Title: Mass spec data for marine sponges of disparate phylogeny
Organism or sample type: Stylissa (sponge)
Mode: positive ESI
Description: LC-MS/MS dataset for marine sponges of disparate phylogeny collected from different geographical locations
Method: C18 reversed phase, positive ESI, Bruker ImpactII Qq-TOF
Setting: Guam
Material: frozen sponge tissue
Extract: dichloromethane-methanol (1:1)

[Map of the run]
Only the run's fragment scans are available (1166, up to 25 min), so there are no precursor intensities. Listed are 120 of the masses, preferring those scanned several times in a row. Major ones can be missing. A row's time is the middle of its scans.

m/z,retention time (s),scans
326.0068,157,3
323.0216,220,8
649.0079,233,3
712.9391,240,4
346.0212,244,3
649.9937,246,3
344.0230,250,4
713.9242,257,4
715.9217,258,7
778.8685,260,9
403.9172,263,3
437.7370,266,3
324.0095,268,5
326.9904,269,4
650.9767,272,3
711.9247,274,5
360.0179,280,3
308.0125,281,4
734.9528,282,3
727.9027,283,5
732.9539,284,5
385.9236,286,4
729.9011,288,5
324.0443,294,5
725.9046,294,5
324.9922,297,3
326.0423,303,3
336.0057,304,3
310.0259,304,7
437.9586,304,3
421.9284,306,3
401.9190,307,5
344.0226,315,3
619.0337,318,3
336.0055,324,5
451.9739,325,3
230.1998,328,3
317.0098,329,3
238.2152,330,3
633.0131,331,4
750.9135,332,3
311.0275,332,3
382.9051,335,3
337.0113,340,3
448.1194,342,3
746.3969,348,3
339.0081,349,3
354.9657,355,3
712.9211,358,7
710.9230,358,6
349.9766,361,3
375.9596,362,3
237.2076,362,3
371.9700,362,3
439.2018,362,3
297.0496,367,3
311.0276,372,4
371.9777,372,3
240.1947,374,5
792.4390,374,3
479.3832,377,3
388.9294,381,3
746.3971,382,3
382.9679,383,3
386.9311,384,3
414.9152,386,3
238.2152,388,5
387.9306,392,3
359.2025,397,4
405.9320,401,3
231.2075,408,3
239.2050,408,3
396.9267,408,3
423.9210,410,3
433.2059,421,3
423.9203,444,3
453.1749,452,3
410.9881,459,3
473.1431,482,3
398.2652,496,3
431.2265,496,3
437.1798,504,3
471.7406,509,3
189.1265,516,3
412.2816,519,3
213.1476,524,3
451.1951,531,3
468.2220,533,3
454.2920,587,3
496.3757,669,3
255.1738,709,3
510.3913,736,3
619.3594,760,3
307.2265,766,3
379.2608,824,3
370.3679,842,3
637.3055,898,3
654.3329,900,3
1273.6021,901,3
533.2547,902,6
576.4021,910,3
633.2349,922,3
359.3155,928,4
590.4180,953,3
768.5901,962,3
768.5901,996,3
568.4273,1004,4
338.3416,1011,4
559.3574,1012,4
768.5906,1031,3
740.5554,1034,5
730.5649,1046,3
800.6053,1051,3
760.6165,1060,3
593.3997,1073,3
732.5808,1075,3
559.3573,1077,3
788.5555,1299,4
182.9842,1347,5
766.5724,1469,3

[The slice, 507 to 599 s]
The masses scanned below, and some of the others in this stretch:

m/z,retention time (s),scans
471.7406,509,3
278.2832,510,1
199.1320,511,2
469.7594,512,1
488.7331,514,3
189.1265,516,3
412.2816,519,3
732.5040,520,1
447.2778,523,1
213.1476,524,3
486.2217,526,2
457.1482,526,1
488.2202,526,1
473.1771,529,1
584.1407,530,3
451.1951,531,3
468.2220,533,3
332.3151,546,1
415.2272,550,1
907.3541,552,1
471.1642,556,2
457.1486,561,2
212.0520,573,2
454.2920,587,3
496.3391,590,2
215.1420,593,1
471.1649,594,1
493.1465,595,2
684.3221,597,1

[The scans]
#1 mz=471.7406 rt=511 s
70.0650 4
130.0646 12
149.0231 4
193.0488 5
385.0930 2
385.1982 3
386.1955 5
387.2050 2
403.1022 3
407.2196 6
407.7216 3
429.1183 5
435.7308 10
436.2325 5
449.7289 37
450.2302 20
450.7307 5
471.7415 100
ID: By mass alone: 130.0646 C9H8N+, 70.0650 C4H8N+. Commonly read as 130.0646 (indole methylene), though other structures fit. Formula: undetermined. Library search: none.

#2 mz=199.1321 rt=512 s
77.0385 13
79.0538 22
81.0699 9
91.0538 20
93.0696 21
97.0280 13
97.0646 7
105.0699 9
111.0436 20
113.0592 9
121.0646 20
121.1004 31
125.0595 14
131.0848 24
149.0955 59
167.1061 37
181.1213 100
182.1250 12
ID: The ion is C11H19O3+. Confidence 1.00.
Peak formulas, by exact mass:
77.0385 C6H5+
79.0538 C6H7+
81.0699 C6H9+
91.0538 C7H7+
93.0696 C7H9+
97.0280 C5H5O2+
97.0646 C6H9O+
105.0699 C8H9+
111.0436 C6H7O2+
113.0592 C6H9O2+
121.0646 C8H9O+
121.1004 C9H13+
125.0595 C7H9O2+
131.0848 C10H11+
149.0955 C10H13O+
167.1061 C10H15O2+
181.1213 C11H17O2+

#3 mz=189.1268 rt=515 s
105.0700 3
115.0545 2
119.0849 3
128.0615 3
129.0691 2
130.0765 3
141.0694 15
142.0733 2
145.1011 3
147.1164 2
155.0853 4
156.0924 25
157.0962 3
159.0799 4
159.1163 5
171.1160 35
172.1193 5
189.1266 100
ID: The ion is C13H17O+. Confidence 0.99.
Peak formulas, by exact mass:
105.0700 C8H9+
115.0545 C9H7+
119.0849 C9H11+
129.0691 C10H9+
141.0694 C11H9+
145.1011 C11H13+
147.1164 C11H15+
155.0853 C12H11+
156.0924 C12H12+•
159.0799 C11H11O+
159.1163 C12H15+
171.1160 C13H15+
189.1266 C13H17O+ (precursor)

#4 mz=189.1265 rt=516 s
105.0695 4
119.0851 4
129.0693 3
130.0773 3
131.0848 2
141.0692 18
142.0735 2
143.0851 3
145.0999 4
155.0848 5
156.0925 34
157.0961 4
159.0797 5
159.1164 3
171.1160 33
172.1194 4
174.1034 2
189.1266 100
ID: The ion is C13H17O+. Confidence 1.00.
Peak formulas, by exact mass:
105.0695 C8H9+
119.0851 C9H11+
129.0693 C10H9+
131.0848 C10H11+
141.0692 C11H9+
143.0851 C11H11+
155.0848 C12H11+
156.0925 C12H12+•
159.0797 C11H11O+
159.1164 C12H15+
171.1160 C13H15+
189.1266 C13H17O+ (precursor)

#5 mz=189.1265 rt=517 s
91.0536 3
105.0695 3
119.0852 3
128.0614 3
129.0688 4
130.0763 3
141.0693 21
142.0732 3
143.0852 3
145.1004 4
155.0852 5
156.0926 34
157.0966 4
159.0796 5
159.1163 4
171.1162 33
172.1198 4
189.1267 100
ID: The ion is C13H17O+. Confidence 1.00.
Peak formulas, by exact mass:
91.0536 C7H7+
105.0695 C8H9+
119.0852 C9H11+
129.0688 C10H9+
141.0693 C11H9+
143.0852 C11H11+
145.1004 C11H13+
155.0852 C12H11+
156.0926 C12H12+•
159.0796 C11H11O+
159.1163 C12H15+
171.1162 C13H15+
189.1267 C13H17O+ (precursor)

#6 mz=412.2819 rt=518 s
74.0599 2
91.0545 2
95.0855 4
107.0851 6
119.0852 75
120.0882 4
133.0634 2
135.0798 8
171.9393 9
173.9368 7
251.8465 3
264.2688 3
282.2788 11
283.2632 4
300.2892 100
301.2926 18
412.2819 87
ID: Formula candidates: C19H43NO6P+ 0.66. If right, neutral C19H42NO6P, [M+H]+. If C19H43NO6P+: fragments: 300.2892 C18H38NO2+, 283.2632 C18H35O2+, 282.2788 C18H36NO+, 135.0798 C9H11O+, 119.0852 C9H11+, 107.0851 C8H11+. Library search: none.

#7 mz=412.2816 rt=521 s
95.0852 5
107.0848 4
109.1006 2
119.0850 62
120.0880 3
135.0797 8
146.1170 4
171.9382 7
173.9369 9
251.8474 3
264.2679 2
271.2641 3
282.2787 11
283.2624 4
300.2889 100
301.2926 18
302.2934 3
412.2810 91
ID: Formula candidates: C19H43NO6P+ 0.52. If right, neutral C19H42NO6P, [M+H]+. If C19H43NO6P+: fragment formulas: 300.2889 C18H38NO2+, 283.2624 C18H35O2+, 282.2787 C18H36NO+, 146.1170 C7H16NO2+, 135.0797 C9H11O+, 119.0850 C9H11+, 95.0852 C7H11+. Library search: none.

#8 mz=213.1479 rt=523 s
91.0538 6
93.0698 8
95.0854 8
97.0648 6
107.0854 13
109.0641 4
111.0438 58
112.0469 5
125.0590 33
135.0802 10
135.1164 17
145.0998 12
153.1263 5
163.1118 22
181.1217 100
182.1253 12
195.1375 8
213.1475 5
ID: The ion is C12H21O3+. Confidence 1.00.
Peak formulas, by exact mass:
91.0538 C7H7+
93.0698 C7H9+
95.0854 C7H11+
97.0648 C6H9O+
107.0854 C8H11+
109.0641 C7H9O+
111.0438 C6H7O2+
125.0590 C7H9O2+
135.0802 C9H11O+
135.1164 C10H15+
153.1263 C10H17O+
163.1118 C11H15O+
181.1217 C11H17O2+
195.1375 C12H19O2+
213.1475 C12H21O3+ (precursor)

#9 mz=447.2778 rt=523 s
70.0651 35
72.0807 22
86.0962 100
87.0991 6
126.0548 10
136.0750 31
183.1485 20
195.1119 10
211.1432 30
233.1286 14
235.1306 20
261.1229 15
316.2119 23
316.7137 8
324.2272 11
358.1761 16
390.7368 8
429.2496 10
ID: By mass alone: 126.0548 C6H8NO2+, 86.0962 C5H12N+, 72.0807 C4H10N+, 70.0651 C4H8N+. Commonly read as 86.0962 (leucine or isoleucine immonium), 70.0651 (proline immonium), though other structures fit. Formula: undetermined. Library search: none.

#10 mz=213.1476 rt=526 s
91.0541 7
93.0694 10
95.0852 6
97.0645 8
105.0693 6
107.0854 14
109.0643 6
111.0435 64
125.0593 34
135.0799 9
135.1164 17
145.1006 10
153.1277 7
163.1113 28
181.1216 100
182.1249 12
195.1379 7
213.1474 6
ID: Likely formula C12H20O3 ([M+H]+, ion C12H21O3+). Confidence 0.95.
Chance of each structure for C12H20O3 [M+H]+:
3-hexylidene-4-methoxy-5-methyloxolan-2-one, CCCCCC=C1C(=O)OC(C)C1OC (6%)
3-hexan-2-yl-4-(methoxymethyl)-2H-furan-5-one, CCCCC(C)C1=C(COC)C(=O)OC1 (4%)
5-methoxy-3,4-dimethyl-5-pentylfuran-2-one, CCCCCC1(OC)OC(=O)C(C)=C1C (4%)
other (86%)
Peak formulas, by exact mass:
91.0541 C7H7+
93.0694 C7H9+
95.0852 C7H11+
97.0645 C6H9O+
105.0693 C8H9+
107.0854 C8H11+
109.0643 C7H9O+
111.0435 C6H7O2+
125.0593 C7H9O2+
135.0799 C9H11O+
135.1164 C10H15+
145.1006 C11H13+
153.1277 C10H17O+
163.1113 C11H15O+
181.1216 C11H17O2+
195.1379 C12H19O2+
213.1474 C12H21O3+ (precursor)

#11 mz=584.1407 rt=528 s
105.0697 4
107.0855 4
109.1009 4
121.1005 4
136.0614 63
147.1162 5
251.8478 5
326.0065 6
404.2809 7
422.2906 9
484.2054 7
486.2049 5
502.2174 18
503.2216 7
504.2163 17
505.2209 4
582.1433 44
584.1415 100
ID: By mass alone: 147.1162 C11H15+, 136.0614 C5H6N5+, 121.1005 C9H13+, 109.1009 C8H13+, 107.0855 C8H11+, 105.0697 C8H9+. Commonly read as 136.0614 (protonated adenine), though other structures fit. Formula: undetermined. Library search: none.

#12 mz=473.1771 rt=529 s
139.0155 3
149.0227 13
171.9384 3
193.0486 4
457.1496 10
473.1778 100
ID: Likely formula C23H30O9 ([M+Na]+, ion C23H30NaO9+). Another ion of the same compound would help confirm this. Confidence 0.82.
Peak formulas, by exact mass:
149.0227 C8H5O3+
193.0486 C10H9O4+
473.1778 C23H30NaO9+ (precursor)

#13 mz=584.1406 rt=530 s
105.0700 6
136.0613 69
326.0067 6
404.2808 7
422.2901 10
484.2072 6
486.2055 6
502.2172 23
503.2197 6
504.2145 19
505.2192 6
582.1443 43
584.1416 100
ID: By mass alone: 136.0613 C5H6N5+, 105.0700 C8H9+. Commonly read as 136.0613 (protonated adenine), though other structures fit. Formula: undetermined. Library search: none.

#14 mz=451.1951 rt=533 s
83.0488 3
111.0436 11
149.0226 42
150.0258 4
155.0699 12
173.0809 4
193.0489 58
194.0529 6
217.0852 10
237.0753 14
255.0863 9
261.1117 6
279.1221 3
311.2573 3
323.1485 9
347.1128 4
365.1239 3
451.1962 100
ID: Elutes with scan 12, and the two masses fit one molecule, C23H30O9, as [M+Na]+ there and [M+H]+ here. The ion is then C23H31O9+.
Peak formulas, by exact mass:
83.0488 C5H7O+
111.0436 C6H7O2+
149.0226 C8H5O3+
155.0699 C8H11O3+
173.0809 C8H13O4+
193.0489 C10H9O4+
217.0852 C13H13O3+
237.0753 C12H13O5+
255.0863 C12H15O6+
261.1117 C15H17O4+
279.1221 C15H19O5+
323.1485 C17H23O6+
347.1128 C18H19O7+
365.1239 C18H21O8+
451.1962 C23H31O9+ (precursor)

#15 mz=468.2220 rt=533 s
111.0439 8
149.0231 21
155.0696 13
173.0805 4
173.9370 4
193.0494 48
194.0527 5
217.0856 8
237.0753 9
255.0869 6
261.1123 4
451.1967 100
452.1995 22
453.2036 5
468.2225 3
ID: Elutes with scan 12, and the two masses fit one molecule, C23H30O9, as [M+Na]+ there and [M+NH4]+ here. The ion is then C23H34NO9+.
Peak formulas, by exact mass:
111.0439 C6H7O2+
149.0231 C8H5O3+
155.0696 C8H11O3+
193.0494 C10H9O4+
217.0856 C13H13O3+
237.0753 C12H13O5+
255.0869 C12H15O6+
451.1967 C23H31O9+
468.2225 C23H34NO9+ (precursor)

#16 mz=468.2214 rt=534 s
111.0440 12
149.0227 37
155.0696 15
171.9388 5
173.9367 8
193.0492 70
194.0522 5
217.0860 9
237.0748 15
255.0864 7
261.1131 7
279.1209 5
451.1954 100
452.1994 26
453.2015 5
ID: Comes out with scan 12, and together they fit one molecule, C23H30O9, as [M+Na]+ there and [M+NH4]+ here. So this ion is probably C23H34NO9+.
Peak formulas, by exact mass:
111.0440 C6H7O2+
149.0227 C8H5O3+
155.0696 C8H11O3+
193.0492 C10H9O4+
217.0860 C13H13O3+
237.0748 C12H13O5+
255.0864 C12H15O6+
451.1954 C23H31O9+

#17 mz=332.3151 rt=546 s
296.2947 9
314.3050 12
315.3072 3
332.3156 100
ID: The ion is C19H42NO3+. Confidence 0.97.
Peak formulas, by exact mass:
296.2947 C19H38NO+
314.3050 C19H40NO2+
332.3156 C19H42NO3+ (precursor)

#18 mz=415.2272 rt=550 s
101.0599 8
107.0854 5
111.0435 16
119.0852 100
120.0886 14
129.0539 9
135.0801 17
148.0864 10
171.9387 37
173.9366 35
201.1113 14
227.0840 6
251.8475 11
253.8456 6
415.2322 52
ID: By mass alone: 148.0864 C8H10N3+, 135.0801 C9H11O+, 119.0852 C9H11+, 107.0854 C8H11+, 101.0599 C5H9O2+. Formula: undetermined. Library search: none.

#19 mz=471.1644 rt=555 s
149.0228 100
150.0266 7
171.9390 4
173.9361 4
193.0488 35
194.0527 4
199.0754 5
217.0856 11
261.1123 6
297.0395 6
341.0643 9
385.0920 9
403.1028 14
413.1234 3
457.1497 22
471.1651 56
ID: Precursor ion composition C25H27O9+; no structure assigned.
Peak formulas, by exact mass:
149.0228 C8H5O3+
193.0488 C10H9O4+
199.0754 C13H11O2+
217.0856 C13H13O3+
261.1123 C15H17O4+
297.0395 C16H9O6+
341.0643 C18H13O7+
385.0920 C20H17O8+
403.1028 C20H19O9+
457.1497 C24H25O9+
471.1651 C25H27O9+ (precursor)

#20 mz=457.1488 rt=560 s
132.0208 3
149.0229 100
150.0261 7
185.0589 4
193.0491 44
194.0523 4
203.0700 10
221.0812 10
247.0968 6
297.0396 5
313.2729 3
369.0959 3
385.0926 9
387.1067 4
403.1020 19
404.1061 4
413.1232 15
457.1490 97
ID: The ion is best explained as C24H25O9+.
Peak formulas, by exact mass:
149.0229 C8H5O3+
193.0491 C10H9O4+
203.0700 C12H11O3+
221.0812 C12H13O4+
247.0968 C14H15O4+
297.0396 C16H9O6+
385.0926 C20H17O8+
403.1020 C20H19O9+
413.1232 C22H21O8+
457.1490 C24H25O9+ (precursor)

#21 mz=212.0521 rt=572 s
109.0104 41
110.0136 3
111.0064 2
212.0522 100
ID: The ion is C13H10NS+. Confidence 1.00. Class: Benzothiazoles.
Peak formulas, by exact mass:
109.0104 C6H5S+
212.0522 C13H10NS+ (precursor)

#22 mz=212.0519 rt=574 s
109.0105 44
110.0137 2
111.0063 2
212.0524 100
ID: The ion is C13H10NS+. Confidence 1.00. Class: Benzothiazoles.
Peak formulas, by exact mass:
109.0105 C6H5S+
212.0524 C13H10NS+ (precursor)

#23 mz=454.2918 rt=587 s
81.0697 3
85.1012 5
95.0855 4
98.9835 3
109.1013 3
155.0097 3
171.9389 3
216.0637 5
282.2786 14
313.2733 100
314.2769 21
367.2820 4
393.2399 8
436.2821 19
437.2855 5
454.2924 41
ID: Fragments are those of a lysophosphatidylethanolamine. Mass fits LPE 16:0, C21H44NO7P, as [M+H]+.
Peak formulas, by exact mass:
85.1012 C6H13+
95.0855 C7H11+
216.0637 C5H15NO6P+
282.2786 C18H36NO+
313.2733 C19H37O3+
393.2399 C19H38O6P+
436.2821 C21H43NO6P+
454.2924 C21H45NO7P+ (precursor)

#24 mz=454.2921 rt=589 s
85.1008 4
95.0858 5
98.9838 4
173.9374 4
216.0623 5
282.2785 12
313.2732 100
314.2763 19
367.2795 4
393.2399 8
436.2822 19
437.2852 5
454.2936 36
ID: lysophosphatidylethanolamine; LPE 16:0; C21H44NO7P; [M+H]+. Branching and the place of the chain on the backbone are not determined.
Peak formulas, by exact mass:
85.1008 C6H13+
95.0858 C7H11+
98.9838 H4O4P+
216.0623 C5H15NO6P+
282.2785 C18H36NO+
313.2732 C19H37O3+
393.2399 C19H38O6P+
436.2822 C21H43NO6P+
454.2936 C21H45NO7P+ (precursor)

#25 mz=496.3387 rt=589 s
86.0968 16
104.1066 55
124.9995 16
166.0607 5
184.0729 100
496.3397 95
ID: LPC 16:0, C24H50NO7P, [M+H]+; lysophosphatidylcholine by its class-specific fragments.
Peak formulas, by exact mass:
86.0968 C5H12N+
104.1066 C5H14NO+
124.9995 C2H6O4P+
184.0729 C5H15NO4P+
496.3397 C24H51NO7P+ (precursor)

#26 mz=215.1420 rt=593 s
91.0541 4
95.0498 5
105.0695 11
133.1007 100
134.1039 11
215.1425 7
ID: Likely formula C15H18O ([M+H]+, ion C15H19O+). Confidence 0.83.
Peak formulas, by exact mass:
95.0498 C6H7O+
105.0695 C8H9+
133.1007 C10H13+
215.1425 C15H19O+ (precursor)

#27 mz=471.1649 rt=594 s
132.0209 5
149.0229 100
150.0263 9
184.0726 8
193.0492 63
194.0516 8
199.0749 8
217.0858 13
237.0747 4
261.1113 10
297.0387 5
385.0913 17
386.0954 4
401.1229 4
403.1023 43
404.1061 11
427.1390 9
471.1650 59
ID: Tentative composition C25H27O9+. Confidence 0.54.
Peak formulas, by exact mass:
149.0229 C8H5O3+
193.0492 C10H9O4+
199.0749 C13H11O2+
217.0858 C13H13O3+
261.1113 C15H17O4+
297.0387 C16H9O6+
385.0913 C20H17O8+
401.1229 C21H21O8+
403.1023 C20H19O9+
427.1390 C23H23O8+
471.1650 C25H27O9+ (precursor)

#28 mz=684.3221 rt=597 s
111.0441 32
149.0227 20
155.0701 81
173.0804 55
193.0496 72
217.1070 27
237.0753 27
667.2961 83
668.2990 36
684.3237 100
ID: C33H50NO14+ fits the precursor's mass; [M+NH4]+ of C33H46O14. Structure not assigned.
Peak formulas, by exact mass:
111.0441 C6H7O2+
149.0227 C8H5O3+
155.0701 C8H11O3+
173.0804 C8H13O4+
193.0496 C10H9O4+
217.1070 C10H17O5+
237.0753 C12H13O5+
667.2961 C33H47O14+
684.3237 C33H50NO14+ (precursor)

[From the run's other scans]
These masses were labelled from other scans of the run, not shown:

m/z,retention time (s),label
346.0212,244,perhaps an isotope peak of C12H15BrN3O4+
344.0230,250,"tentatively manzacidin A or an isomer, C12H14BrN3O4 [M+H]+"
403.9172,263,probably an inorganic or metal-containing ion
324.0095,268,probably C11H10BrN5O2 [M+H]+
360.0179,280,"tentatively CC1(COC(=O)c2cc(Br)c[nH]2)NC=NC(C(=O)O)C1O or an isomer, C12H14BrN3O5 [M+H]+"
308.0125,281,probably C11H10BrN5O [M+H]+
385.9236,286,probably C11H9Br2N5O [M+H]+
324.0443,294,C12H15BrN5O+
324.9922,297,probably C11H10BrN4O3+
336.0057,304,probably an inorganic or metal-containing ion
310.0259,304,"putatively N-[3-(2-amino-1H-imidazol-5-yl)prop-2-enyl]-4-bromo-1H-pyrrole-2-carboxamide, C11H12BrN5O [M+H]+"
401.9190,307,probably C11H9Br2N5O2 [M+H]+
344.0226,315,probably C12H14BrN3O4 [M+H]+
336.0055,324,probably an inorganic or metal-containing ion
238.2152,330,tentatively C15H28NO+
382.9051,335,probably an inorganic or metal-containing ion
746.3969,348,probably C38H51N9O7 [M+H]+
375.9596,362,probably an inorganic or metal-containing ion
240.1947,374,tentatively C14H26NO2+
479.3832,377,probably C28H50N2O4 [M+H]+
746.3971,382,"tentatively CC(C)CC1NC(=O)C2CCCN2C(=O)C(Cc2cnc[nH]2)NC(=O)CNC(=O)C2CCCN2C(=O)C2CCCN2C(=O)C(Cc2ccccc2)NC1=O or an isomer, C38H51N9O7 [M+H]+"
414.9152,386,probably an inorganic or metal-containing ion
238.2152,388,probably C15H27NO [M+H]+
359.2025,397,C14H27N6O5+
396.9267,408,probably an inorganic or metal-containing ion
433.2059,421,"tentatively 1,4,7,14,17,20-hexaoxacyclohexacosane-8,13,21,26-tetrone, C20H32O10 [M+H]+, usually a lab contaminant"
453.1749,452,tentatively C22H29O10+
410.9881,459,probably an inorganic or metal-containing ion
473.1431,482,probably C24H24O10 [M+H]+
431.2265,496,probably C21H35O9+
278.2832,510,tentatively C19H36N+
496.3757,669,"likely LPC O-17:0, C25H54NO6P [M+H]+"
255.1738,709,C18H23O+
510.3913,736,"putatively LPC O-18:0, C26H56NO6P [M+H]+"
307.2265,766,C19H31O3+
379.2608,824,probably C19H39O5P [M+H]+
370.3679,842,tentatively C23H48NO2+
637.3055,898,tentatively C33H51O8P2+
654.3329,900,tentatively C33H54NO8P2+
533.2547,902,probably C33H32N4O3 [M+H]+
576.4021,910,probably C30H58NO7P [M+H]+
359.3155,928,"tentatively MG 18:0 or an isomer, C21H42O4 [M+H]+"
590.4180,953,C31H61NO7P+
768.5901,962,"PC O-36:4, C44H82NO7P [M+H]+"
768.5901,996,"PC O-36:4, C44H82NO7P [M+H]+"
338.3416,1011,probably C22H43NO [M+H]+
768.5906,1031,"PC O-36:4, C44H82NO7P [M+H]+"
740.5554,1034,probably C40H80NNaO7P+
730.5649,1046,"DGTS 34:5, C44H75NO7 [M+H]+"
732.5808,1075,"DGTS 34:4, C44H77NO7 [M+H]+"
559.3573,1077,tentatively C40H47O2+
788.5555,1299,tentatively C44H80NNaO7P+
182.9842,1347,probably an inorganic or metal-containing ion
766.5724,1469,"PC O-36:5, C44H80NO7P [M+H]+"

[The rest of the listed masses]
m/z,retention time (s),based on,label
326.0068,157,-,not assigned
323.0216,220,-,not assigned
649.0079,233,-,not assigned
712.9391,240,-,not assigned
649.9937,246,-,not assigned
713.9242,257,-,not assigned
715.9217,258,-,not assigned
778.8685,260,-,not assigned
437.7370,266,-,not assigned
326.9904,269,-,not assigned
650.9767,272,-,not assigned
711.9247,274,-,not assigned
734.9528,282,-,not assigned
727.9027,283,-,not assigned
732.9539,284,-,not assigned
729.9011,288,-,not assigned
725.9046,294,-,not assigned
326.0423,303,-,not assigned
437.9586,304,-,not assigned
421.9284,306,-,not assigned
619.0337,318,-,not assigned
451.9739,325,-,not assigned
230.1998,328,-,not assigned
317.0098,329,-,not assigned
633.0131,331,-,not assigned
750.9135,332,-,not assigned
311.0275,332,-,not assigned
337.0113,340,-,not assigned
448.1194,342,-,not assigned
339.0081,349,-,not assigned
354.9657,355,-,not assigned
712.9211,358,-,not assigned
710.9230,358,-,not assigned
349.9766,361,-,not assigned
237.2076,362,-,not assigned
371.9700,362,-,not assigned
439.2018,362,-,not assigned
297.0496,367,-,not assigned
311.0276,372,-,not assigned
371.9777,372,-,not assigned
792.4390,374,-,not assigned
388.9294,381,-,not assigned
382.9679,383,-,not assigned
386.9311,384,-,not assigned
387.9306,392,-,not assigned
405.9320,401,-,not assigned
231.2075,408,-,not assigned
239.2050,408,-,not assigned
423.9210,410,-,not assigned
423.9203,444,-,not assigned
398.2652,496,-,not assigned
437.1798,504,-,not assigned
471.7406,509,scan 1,not assigned
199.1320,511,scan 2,C11H19O3+
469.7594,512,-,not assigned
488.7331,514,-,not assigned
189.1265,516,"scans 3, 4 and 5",C13H17O+
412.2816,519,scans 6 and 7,not assigned
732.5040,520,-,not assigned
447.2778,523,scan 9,not assigned
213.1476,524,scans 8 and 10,probably C12H20O3 [M+H]+
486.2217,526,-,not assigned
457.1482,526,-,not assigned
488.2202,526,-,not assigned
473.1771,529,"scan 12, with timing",probably [M+Na]+ of the molecule that gives 468.2220 (C23H30O9)
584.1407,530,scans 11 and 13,not assigned
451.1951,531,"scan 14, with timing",probably [M+H]+ of the molecule that gives 468.2220 (C23H30O9)
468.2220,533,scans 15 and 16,probably C23H30O9 [M+NH4]+
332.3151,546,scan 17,C19H42NO3+
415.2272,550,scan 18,not assigned
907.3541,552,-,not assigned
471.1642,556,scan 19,C25H27O9+
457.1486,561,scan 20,C24H25O9+
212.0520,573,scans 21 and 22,C13H10NS+
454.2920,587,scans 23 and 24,"LPE 16:0, C21H44NO7P [M+H]+"
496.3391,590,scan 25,"LPC 16:0, C24H50NO7P [M+H]+"
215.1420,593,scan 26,probably C15H18O [M+H]+
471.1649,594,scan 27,tentatively C25H27O9+
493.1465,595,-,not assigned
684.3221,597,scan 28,probably C33H46O14 [M+NH4]+
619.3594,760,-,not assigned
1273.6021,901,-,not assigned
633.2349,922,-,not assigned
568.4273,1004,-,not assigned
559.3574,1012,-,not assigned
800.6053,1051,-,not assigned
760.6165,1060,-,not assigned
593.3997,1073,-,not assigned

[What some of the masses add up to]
- At 533 s, 3 masses probably come from one molecule, C23H30O9: 468.2220 [M+NH4]+, 451.1951 [M+H]+ and 473.1771 [M+Na]+.